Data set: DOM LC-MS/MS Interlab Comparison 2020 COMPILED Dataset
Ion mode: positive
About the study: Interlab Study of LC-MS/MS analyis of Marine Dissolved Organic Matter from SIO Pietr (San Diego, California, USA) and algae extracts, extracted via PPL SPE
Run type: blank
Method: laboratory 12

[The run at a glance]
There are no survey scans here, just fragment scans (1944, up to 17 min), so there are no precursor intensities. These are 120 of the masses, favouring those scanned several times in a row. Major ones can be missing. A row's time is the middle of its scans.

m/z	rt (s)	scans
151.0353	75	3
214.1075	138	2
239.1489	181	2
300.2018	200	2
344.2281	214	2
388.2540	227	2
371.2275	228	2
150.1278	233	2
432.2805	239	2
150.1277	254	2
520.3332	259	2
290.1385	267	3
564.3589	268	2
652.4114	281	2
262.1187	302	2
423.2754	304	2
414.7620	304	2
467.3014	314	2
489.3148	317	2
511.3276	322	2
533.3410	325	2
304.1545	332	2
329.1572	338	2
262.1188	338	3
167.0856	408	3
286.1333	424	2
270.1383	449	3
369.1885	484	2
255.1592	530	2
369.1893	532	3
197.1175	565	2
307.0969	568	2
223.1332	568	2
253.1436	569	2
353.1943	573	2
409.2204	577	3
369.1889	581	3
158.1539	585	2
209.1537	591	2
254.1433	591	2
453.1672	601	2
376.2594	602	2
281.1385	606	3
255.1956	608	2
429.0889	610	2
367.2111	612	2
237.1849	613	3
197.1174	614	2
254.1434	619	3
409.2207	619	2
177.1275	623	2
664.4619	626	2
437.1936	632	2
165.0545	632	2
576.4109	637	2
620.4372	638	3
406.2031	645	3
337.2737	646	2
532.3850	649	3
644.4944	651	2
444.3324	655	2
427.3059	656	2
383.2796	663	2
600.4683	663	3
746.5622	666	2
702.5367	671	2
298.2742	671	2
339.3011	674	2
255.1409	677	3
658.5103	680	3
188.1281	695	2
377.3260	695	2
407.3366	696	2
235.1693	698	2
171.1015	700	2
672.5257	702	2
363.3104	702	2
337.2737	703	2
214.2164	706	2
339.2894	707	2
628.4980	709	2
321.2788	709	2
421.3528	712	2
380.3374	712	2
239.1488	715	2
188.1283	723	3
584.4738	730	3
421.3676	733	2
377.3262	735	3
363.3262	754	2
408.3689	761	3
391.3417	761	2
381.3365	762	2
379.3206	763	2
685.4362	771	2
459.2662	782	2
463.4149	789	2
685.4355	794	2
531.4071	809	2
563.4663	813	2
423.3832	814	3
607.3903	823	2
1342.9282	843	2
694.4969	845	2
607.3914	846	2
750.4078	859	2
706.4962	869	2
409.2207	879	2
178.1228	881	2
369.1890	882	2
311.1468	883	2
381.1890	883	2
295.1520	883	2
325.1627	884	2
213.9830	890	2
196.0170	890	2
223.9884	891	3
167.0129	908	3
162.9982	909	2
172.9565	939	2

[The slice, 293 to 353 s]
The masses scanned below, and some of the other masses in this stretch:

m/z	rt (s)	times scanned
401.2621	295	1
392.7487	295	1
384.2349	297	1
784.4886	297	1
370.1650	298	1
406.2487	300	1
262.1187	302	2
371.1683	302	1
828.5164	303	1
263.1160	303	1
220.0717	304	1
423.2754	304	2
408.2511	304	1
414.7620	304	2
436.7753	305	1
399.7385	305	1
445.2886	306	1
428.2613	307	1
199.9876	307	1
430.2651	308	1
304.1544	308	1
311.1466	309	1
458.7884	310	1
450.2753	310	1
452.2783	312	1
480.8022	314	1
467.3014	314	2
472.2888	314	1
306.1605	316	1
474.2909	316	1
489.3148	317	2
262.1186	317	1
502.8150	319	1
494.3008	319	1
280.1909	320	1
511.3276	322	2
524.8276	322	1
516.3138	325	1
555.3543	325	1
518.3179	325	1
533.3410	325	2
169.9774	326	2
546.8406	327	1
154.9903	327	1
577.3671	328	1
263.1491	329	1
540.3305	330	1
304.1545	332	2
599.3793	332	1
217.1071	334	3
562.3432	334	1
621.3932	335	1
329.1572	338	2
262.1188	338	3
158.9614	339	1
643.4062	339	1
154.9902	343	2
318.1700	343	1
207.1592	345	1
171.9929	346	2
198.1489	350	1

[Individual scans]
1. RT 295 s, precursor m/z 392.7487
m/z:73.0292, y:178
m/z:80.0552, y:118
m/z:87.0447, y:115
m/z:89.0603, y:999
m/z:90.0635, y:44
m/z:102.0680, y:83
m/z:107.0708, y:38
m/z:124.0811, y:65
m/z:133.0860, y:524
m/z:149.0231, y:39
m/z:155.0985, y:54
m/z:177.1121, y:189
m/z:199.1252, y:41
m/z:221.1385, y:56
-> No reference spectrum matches. No formula scored well. Low-mass fragments fit 89.0603 C4H9O2+, 87.0447 C4H7O2+, 73.0292 C3H5O2+. Commonly read as 89.0603 (polyethylene glycol unit), though other structures fit.

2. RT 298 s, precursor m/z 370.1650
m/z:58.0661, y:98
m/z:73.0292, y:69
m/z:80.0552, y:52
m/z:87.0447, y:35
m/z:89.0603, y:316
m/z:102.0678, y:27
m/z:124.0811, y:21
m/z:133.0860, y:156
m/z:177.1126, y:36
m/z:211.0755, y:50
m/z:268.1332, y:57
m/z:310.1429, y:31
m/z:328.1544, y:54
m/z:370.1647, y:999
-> Diacetylmorphine (Heroin), CC(=O)Oc1ccc2c3c1OC1C(OC(C)=O)C=CC4C(C2)N(C)CCC341 or a close isomer (C21H23NO5, [M+H]+). Confidence 0.91.
Chance of each structure for C21H23NO5 [M+H]+: Diacetylmorphine (Heroin), CC(=O)Oc1ccc2c3c1OC1C(OC(C)=O)C=CC4C(C2)N(C)CCC341 (24%); something else (76%)
Peaks: 58.0661 = C3H8N+; 73.0292 = C3H5O2+; 87.0447 = C4H7O2+; 211.0755 = C14H11O2+; 268.1332 = C17H18NO2+; 310.1429 = C19H20NO3+; 328.1544 = C19H22NO4+; 370.1647 = C21H24NO5+ precursor

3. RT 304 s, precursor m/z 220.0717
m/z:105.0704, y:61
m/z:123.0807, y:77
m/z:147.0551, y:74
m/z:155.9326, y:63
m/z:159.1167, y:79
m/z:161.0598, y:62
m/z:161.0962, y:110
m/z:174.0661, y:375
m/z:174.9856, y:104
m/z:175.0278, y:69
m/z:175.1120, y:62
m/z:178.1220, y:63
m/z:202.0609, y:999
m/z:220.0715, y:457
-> Likely formula C10H9N3O3 ([M+H]+, ion C10H10N3O3+). Confidence 0.79.
Peaks: 105.0704 = C8H9+; 147.0551 = C8H7N2O+; 174.0661 = C9H8N3O+; 202.0609 = C10H8N3O2+; 220.0715 = C10H10N3O3+ precursor

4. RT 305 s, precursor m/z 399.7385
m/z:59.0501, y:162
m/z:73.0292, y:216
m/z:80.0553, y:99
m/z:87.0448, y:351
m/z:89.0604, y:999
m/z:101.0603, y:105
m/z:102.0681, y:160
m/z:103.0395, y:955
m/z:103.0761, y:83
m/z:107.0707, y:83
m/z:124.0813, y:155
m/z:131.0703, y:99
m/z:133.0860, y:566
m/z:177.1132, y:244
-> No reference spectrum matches. No formula scored well. Low-mass fragments fit 107.0707 C4H11O3+, 103.0395 C4H7O3+, 89.0604 C4H9O2+, 87.0448 C4H7O2+, 73.0292 C3H5O2+, 59.0501 C3H7O+. Commonly read as 89.0604 (polyethylene glycol unit), though other structures fit.

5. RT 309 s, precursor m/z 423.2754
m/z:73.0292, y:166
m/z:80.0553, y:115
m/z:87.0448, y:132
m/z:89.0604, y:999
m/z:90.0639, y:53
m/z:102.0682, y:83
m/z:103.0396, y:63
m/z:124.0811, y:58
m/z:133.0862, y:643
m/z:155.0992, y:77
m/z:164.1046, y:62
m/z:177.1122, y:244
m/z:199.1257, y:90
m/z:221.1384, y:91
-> C24H39O6+ fits the precursor's mass; [M+H]+ of C24H38O6. Structure not assigned.
Peaks: 73.0292 = C3H5O2+; 87.0448 = C4H7O2+; 103.0396 = C4H7O3+

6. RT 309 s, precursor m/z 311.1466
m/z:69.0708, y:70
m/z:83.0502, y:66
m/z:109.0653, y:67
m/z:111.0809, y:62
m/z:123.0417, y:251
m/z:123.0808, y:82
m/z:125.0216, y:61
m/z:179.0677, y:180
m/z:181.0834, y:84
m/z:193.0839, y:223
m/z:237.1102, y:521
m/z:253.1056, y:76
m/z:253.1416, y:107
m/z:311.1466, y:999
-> Likely formula C14H24O6 ([M+Na]+, ion C14H24NaO6+). Confidence 0.92.
Peaks: 69.0708 = C5H9+; 83.0502 = C5H7O+; 109.0653 = C7H9O+; 111.0809 = C7H11O+; 123.0417 = C5H8NaO2+; 125.0216 = C4H6NaO3+; 179.0677 = C8H12NaO3+; 181.0834 = C8H14NaO3+; 193.0839 = C9H14NaO3+; 237.1102 = C11H18NaO4+; 253.1056 = C11H18NaO5+; 253.1416 = C12H22NaO4+; 311.1466 = C14H24NaO6+ precursor

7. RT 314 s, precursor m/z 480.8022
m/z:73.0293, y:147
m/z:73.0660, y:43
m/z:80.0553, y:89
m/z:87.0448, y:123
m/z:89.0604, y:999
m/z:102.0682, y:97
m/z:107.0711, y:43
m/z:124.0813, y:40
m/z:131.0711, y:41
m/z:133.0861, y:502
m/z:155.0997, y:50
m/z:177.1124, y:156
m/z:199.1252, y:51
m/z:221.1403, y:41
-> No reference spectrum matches. No formula scored well. Low-mass fragments fit 89.0604 C4H9O2+, 87.0448 C4H7O2+, 73.0293 C3H5O2+. Commonly read as 89.0604 (polyethylene glycol unit), though other structures fit.

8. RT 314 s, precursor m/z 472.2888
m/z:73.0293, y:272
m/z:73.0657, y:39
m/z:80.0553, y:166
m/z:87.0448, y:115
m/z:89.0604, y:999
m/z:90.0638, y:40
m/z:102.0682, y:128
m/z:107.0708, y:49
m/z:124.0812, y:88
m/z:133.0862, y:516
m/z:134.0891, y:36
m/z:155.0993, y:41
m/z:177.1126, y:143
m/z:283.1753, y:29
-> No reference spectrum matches. Formula candidates: C24H42NO8+, score 0.14. Low-mass fragments fit 89.0604 C4H9O2+, 87.0448 C4H7O2+, 73.0293 C3H5O2+. Commonly read as 89.0604 (polyethylene glycol unit), though other structures fit.

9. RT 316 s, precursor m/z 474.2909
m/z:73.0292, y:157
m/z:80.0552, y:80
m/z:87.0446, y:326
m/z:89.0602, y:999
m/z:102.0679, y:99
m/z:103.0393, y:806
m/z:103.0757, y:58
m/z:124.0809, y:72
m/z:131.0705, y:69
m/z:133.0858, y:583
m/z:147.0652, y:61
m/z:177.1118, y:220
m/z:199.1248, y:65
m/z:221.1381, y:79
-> Likely formula C20H40O11 ([M+NH4]+, ion C20H44NO11+). Confidence 0.90.
Peaks: 73.0292 = C3H5O2+; 87.0446 = C4H7O2+; 89.0602 = C4H9O2+; 103.0393 = C4H7O3+; 103.0757 = C5H11O2+; 131.0705 = C6H11O3+; 133.0858 = C6H13O3+; 147.0652 = C6H11O4+; 177.1118 = C8H17O4+; 221.1381 = C10H21O5+

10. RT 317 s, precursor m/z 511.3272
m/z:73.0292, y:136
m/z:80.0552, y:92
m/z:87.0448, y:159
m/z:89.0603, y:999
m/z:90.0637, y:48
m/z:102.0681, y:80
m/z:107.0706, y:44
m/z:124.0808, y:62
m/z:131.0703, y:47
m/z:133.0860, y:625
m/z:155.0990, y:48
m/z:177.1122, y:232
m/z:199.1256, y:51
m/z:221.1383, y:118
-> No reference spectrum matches. No formula scored well. Low-mass fragments fit 89.0603 C4H9O2+, 87.0448 C4H7O2+, 73.0292 C3H5O2+. Commonly read as 89.0603 (polyethylene glycol unit), though other structures fit.

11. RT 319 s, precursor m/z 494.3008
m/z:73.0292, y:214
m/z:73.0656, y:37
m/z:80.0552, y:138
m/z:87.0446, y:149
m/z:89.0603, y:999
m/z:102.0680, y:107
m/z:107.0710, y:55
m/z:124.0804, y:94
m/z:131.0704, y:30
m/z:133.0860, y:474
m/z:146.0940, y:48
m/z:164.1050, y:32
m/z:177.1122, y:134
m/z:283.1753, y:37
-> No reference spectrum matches. No formula scored well. Low-mass fragments fit 107.0710 C4H11O3+, 89.0603 C4H9O2+, 87.0446 C4H7O2+, 73.0292 C3H5O2+. Commonly read as 89.0603 (polyethylene glycol unit), though other structures fit.

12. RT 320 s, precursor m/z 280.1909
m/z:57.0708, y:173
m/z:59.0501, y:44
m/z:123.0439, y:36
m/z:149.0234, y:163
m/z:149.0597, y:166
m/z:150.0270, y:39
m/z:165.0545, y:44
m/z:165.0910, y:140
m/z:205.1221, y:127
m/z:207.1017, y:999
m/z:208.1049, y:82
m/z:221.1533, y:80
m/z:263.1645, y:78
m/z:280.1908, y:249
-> Composition C16H26NO3+; not identified further. Confidence 1.00.
Peaks: 57.0708 = C4H9+; 59.0501 = C3H7O+; 149.0234 = C8H5O3+; 149.0597 = C9H9O2+; 165.0545 = C9H9O3+; 165.0910 = C10H13O2+; 205.1221 = C13H17O2+; 207.1017 = C12H15O3+; 221.1533 = C14H21O2+; 263.1645 = C16H23O3+; 280.1908 = C16H26NO3+ precursor

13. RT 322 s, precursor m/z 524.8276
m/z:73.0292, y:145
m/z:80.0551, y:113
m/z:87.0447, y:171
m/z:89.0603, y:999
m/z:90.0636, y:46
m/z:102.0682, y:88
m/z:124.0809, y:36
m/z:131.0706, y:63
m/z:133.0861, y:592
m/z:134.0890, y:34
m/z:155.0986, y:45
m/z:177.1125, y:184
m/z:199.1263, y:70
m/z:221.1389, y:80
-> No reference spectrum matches. No formula scored well. Low-mass fragments fit 89.0603 C4H9O2+, 87.0447 C4H7O2+, 73.0292 C3H5O2+. Commonly read as 89.0603 (polyethylene glycol unit), though other structures fit.

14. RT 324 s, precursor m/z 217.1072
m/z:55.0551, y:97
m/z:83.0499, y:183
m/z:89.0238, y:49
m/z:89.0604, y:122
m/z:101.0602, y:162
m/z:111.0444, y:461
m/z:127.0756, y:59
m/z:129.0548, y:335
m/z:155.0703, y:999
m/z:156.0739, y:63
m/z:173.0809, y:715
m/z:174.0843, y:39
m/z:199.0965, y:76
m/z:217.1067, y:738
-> Tentatively Lactone G (AA-DEG), O=C1CCCCC(=O)OCCOCCO1 or a related isomer (C10H16O5, [M+H]+). Confidence 0.62.
Chance of each structure for C10H16O5 [M+H]+: Lactone G (AA-DEG), O=C1CCCCC(=O)OCCOCCO1 (41%); something else (59%)
Peaks: 55.0551 = C4H7+; 83.0499 = C5H7O+; 89.0238 = C3H5O3+; 89.0604 = C4H9O2+; 101.0602 = C5H9O2+; 111.0444 = C6H7O2+; 127.0756 = C7H11O2+; 129.0548 = C6H9O3+; 155.0703 = C8H11O3+; 173.0809 = C8H13O4+; 199.0965 = C10H15O4+; 217.1067 = C10H17O5+ precursor

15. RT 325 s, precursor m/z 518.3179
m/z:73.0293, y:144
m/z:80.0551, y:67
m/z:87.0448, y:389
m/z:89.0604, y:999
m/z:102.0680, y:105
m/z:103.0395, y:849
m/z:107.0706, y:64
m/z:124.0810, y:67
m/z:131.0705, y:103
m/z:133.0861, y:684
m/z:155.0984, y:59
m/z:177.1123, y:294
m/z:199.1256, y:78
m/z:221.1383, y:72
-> Likely formula C22H44O12 ([M+NH4]+, ion C22H48NO12+). Confidence 0.91.
Chance of each structure for C22H44O12 [M+NH4]+: CCOC(=O)COCCOCCOCCOCCOCCOCCOCCOCCOCCO (in silico) (20%); COC(=O)CCOCCOCCOCCOCCOCCOCCOCCOCCOCCO (3%); something else (77%)
Peaks: 73.0293 = C3H5O2+; 87.0448 = C4H7O2+; 89.0604 = C4H9O2+; 103.0395 = C4H7O3+; 107.0706 = C4H11O3+; 131.0705 = C6H11O3+; 133.0861 = C6H13O3+; 177.1123 = C8H17O4+; 221.1383 = C10H21O5+

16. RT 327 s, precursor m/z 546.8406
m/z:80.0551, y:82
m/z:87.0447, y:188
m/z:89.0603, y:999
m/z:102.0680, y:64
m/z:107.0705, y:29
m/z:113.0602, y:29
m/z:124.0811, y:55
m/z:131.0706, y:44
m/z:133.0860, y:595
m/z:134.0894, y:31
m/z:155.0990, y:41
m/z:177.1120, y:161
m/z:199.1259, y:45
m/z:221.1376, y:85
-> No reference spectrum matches. No formula scored well. Low-mass fragments fit 89.0603 C4H9O2+, 87.0447 C4H7O2+. Commonly read as 89.0603 (polyethylene glycol unit), though other structures fit.

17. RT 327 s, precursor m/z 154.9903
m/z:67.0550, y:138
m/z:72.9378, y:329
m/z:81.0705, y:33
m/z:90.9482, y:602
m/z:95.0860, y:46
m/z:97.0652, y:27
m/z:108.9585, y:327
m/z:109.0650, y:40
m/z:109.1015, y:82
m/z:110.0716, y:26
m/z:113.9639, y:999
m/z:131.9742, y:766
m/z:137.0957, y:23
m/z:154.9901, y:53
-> Reads as inorganic or metal-containing ion. Confidence 0.80.

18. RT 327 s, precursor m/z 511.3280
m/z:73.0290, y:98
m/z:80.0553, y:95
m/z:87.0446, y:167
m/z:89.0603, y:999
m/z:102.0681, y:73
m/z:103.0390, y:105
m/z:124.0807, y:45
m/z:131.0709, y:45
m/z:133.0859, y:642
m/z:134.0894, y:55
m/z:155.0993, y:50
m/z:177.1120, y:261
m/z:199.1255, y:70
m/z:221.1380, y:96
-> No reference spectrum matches. Formula candidates: C28H47O8+, score 0.38. Low-mass fragments fit 103.0390 C4H7O3+, 89.0603 C4H9O2+, 87.0446 C4H7O2+, 73.0290 C3H5O2+. Commonly read as 89.0603 (polyethylene glycol unit), though other structures fit.

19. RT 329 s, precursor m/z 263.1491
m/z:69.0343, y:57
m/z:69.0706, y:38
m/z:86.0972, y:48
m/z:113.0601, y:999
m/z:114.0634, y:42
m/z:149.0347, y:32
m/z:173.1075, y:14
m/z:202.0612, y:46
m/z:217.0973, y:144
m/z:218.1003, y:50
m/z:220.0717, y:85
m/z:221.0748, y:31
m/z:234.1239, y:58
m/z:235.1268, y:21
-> Best ion formula, uncertain: C12H23O6+. Confidence 0.51.
Peaks: 69.0343 = C4H5O+; 113.0601 = C6H9O2+

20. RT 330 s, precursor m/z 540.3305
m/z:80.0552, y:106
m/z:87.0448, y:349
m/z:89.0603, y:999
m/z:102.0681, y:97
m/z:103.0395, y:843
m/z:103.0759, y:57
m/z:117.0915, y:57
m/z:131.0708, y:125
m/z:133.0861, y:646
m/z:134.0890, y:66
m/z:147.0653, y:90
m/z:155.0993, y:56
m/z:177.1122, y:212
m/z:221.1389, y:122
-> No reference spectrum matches. Formula candidates: C25H51NO9P+, score 0.39. Low-mass fragments fit 103.0395 C4H7O3+, 89.0603 C4H9O2+, 87.0448 C4H7O2+. Commonly read as 89.0603 (polyethylene glycol unit), though other structures fit.

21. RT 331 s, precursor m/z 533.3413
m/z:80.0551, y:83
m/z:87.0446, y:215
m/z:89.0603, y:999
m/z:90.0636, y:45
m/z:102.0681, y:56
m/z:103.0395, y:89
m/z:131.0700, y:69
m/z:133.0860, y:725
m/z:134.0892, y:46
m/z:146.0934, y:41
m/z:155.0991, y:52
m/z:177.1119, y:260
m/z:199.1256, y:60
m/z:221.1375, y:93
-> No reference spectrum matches. No formula scored well. Low-mass fragments fit 103.0395 C4H7O3+, 89.0603 C4H9O2+, 87.0446 C4H7O2+. Commonly read as 89.0603 (polyethylene glycol unit), though other structures fit.

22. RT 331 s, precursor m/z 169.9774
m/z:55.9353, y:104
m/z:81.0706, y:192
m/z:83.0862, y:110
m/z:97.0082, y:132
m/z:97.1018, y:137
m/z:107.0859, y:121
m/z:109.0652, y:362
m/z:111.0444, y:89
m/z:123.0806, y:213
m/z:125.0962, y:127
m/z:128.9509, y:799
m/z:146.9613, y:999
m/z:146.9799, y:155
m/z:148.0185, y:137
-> Reads as inorganic or metal-containing ion. A better scan would help confirm this. Confidence 0.78.

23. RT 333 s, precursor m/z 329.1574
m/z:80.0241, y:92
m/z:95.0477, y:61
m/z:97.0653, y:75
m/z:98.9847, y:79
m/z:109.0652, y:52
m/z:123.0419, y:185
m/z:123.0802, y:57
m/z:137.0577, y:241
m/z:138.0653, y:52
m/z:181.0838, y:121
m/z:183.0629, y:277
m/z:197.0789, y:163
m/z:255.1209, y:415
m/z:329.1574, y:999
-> Likely formula C14H26O7 ([M+Na]+, ion C14H26NaO7+). Confidence 0.81.
Peaks: 95.0477 = C4H8NaO+; 97.0653 = C6H9O+; 109.0652 = C7H9O+; 123.0419 = C5H8NaO2+; 137.0577 = C6H10NaO2+; 181.0838 = C8H14NaO3+; 183.0629 = C7H12NaO4+; 197.0789 = C8H14NaO4+; 255.1209 = C11H20NaO5+; 329.1574 = C14H26NaO7+ precursor

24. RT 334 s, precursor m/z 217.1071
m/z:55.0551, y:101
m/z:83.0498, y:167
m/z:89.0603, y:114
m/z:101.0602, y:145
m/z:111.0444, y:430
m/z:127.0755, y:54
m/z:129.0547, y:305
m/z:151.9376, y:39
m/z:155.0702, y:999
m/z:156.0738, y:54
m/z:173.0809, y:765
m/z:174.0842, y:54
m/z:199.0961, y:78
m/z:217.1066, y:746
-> Tentatively Lactone G (AA-DEG), O=C1CCCCC(=O)OCCOCCO1 or a related isomer (C10H16O5, [M+H]+). Confidence 0.62.
Chance of each structure for C10H16O5 [M+H]+: Lactone G (AA-DEG), O=C1CCCCC(=O)OCCOCCO1 (41%); something else (59%)
Peaks: 55.0551 = C4H7+; 83.0498 = C5H7O+; 89.0603 = C4H9O2+; 101.0602 = C5H9O2+; 111.0444 = C6H7O2+; 127.0755 = C7H11O2+; 129.0547 = C6H9O3+; 155.0702 = C8H11O3+; 173.0809 = C8H13O4+; 199.0961 = C10H15O4+; 217.1066 = C10H17O5+ precursor

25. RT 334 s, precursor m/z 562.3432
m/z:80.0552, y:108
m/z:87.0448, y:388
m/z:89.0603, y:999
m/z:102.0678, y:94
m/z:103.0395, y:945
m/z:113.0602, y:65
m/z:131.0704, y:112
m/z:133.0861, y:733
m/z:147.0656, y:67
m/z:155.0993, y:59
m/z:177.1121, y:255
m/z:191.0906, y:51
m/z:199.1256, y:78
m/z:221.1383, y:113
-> Likely formula C24H48O13 ([M+NH4]+, ion C24H52NO13+). Confidence 0.97.
Chance of each structure for C24H48O13 [M+NH4]+: CCOC(=O)COCCOCCOCCOCCOCCOCCOCCOCCOCCOCCO (in silico) (19%); COC(=O)CCOCCOCCOCCOCCOCCOCCOCCOCCOCCOCCO (3%); something else (78%)
Peaks: 87.0448 = C4H7O2+; 89.0603 = C4H9O2+; 103.0395 = C4H7O3+; 113.0602 = C6H9O2+; 131.0704 = C6H11O3+; 133.0861 = C6H13O3+; 147.0656 = C6H11O4+; 177.1121 = C8H17O4+; 191.0906 = C8H15O5+; 221.1383 = C10H21O5+

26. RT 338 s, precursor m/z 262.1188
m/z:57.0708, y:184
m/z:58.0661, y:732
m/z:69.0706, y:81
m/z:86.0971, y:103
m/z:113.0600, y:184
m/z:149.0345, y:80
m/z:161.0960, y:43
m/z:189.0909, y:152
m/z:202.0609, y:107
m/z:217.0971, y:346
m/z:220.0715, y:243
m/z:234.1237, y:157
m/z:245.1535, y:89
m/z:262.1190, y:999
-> [M+H]+ of C13H15N3O3; probably Imazapyr, CC(C)C1(C)NC(c2ncccc2C(=O)O)=NC1=O or a near isomer. Confidence 0.75.
Chance of each structure for C13H15N3O3 [M+H]+: Imazapyr, CC(C)C1(C)NC(c2ncccc2C(=O)O)=NC1=O (29%); something else (71%)
Peaks: 57.0708 = C4H9+; 58.0661 = C3H8N+; 69.0706 = C5H9+; 86.0971 = C5H12N+; 113.0600 = C6H9O2+; 149.0345 = C7H5N2O2+; 161.0960 = C11H13O+; 189.0909 = C12H13O2+; 202.0609 = C10H8N3O2+; 217.0971 = C12H13N2O2+; 220.0715 = C10H10N3O3+; 234.1237 = C12H16N3O2+; 262.1190 = C13H16N3O3+ precursor

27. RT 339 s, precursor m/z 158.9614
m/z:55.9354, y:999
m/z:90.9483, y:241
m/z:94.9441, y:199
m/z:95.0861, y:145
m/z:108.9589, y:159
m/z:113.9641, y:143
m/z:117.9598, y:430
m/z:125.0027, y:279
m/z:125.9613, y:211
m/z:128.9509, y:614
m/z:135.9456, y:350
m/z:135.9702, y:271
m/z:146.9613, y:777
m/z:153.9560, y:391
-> Reads as salt cluster ion. Confidence 0.80.

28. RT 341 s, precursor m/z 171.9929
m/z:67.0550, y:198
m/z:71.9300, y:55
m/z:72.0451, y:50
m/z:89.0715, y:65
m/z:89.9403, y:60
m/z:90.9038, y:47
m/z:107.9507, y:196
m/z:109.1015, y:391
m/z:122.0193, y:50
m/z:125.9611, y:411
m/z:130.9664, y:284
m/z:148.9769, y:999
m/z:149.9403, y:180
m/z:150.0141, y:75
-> Reads as inorganic or metal-containing ion. Confidence 0.80.

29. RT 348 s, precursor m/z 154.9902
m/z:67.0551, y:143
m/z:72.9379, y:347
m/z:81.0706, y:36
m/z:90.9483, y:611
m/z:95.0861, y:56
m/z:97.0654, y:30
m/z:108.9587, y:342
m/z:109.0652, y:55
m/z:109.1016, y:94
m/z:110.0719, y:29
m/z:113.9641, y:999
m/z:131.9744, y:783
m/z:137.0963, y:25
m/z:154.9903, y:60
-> Reads as inorganic or metal-containing ion. Confidence 0.80.

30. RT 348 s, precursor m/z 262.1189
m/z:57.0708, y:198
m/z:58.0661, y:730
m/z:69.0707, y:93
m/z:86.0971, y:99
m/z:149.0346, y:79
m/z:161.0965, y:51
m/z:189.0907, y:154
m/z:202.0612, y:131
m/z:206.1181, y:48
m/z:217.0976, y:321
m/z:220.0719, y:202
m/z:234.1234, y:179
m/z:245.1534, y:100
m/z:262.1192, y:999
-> [M+H]+ of C13H15N3O3; probably Imazapyr, CC(C)C1(C)NC(c2ncccc2C(=O)O)=NC1=O or a near isomer. Confidence 0.75.
Chance of each structure for C13H15N3O3 [M+H]+: Imazapyr, CC(C)C1(C)NC(c2ncccc2C(=O)O)=NC1=O (29%); something else (71%)
Peaks: 57.0708 = C4H9+; 58.0661 = C3H8N+; 69.0707 = C5H9+; 86.0971 = C5H12N+; 149.0346 = C7H5N2O2+; 161.0965 = C11H13O+; 189.0907 = C12H13O2+; 202.0612 = C10H8N3O2+; 206.1181 = C12H16NO2+; 217.0976 = C12H13N2O2+; 220.0719 = C10H10N3O3+; 234.1234 = C12H16N3O2+; 262.1192 = C13H16N3O3+ precursor

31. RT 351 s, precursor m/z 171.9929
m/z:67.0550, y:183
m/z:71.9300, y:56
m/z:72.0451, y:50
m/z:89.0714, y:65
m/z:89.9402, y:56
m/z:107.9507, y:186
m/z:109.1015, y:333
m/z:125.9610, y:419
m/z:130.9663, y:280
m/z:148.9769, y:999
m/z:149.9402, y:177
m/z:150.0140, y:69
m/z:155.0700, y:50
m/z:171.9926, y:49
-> Reads as inorganic or metal-containing ion. Confidence 0.80.

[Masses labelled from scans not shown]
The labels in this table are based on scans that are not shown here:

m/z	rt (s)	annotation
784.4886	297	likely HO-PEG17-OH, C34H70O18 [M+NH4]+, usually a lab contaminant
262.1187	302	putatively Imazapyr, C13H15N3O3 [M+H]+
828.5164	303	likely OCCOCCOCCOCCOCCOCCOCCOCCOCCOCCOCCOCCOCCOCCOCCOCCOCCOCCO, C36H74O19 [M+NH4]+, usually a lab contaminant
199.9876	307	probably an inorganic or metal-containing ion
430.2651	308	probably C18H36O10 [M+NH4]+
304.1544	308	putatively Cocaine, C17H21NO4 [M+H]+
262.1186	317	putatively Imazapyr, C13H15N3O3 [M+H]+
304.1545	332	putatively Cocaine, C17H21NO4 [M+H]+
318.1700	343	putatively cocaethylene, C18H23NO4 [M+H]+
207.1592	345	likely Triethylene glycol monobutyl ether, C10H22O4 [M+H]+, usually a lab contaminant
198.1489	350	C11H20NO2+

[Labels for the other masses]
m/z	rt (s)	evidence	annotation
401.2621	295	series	probably an ethoxylated polymer, one of a series with steps of C2H4O
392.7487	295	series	probably an ethoxylated polymer, one of a series with steps of C2H4O
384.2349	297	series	probably an ethoxylated polymer, one of a series with steps of C2H4O
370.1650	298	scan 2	Diacetylmorphine (Heroin) or an isomer, C21H23NO5 [M+H]+
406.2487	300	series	probably an ethoxylated polymer, one of a series with steps of C2H4O
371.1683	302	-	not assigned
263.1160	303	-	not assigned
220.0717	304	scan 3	probably C10H9N3O3 [M+H]+
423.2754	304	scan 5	probably C24H38O6 [M+H]+, in a PEG-type series, so probably a contaminant
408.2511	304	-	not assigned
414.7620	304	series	probably an ethoxylated polymer, one of a series with steps of C2H4O
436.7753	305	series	probably an ethoxylated polymer, one of a series with steps of C2H4O
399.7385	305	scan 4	not assigned
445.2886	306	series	probably an ethoxylated polymer, one of a series with steps of C2H4O
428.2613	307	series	probably an ethoxylated polymer, one of a series with steps of C2H4O
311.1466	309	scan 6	probably C14H24O6 [M+Na]+
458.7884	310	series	probably an ethoxylated polymer, one of a series with steps of C2H4O
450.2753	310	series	probably an ethoxylated polymer, one of a series with steps of C2H4O
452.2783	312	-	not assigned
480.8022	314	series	probably an ethoxylated polymer, one of a series with steps of C2H4O
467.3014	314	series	probably an ethoxylated polymer, one of a series with steps of C2H4O
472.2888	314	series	probably an ethoxylated polymer, one of a series with steps of C2H4O
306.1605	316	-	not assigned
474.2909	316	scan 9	probably C20H40O11 [M+NH4]+
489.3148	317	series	probably an ethoxylated polymer, one of a series with steps of C2H4O
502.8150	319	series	probably an ethoxylated polymer, one of a series with steps of C2H4O
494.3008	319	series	probably an ethoxylated polymer, one of a series with steps of C2H4O
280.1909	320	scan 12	C16H26NO3+
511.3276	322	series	probably an ethoxylated polymer, one of a series with steps of C2H4O
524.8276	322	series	probably an ethoxylated polymer, one of a series with steps of C2H4O
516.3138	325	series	probably an ethoxylated polymer, one of a series with steps of C2H4O
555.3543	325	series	probably an ethoxylated polymer, one of a series with steps of C2H4O
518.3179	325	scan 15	probably C22H44O12 [M+NH4]+
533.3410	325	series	probably an ethoxylated polymer, one of a series with steps of C2H4O
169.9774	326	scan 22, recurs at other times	probably an inorganic or metal-containing ion (perhaps background, or a peak's tail)
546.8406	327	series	probably an ethoxylated polymer, one of a series with steps of C2H4O
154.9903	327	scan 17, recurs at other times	probably an inorganic or metal-containing ion (perhaps background, or a peak's tail)
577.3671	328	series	probably an ethoxylated polymer, one of a series with steps of C2H4O
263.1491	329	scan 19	tentatively C12H23O6+
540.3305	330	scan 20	not assigned
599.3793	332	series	probably an ethoxylated polymer, one of a series with steps of C2H4O
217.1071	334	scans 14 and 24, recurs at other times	tentatively Lactone G (AA-DEG) or an isomer, C10H16O5 [M+H]+, usually a lab contaminant (perhaps background, or a peak's tail)
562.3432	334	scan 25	probably C24H48O13 [M+NH4]+
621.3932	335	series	probably an ethoxylated polymer, one of a series with steps of C2H4O
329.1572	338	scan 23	probably C14H26O7 [M+Na]+
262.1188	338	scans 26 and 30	likely Imazapyr or an isomer, C13H15N3O3 [M+H]+
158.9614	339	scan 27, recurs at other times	probably a salt cluster ion (perhaps background, or a peak's tail)
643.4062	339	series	probably an ethoxylated polymer, one of a series with steps of C2H4O
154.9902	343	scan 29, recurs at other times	probably an inorganic or metal-containing ion (perhaps background, or a peak's tail)
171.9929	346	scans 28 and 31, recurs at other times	probably an inorganic or metal-containing ion (perhaps background, or a peak's tail)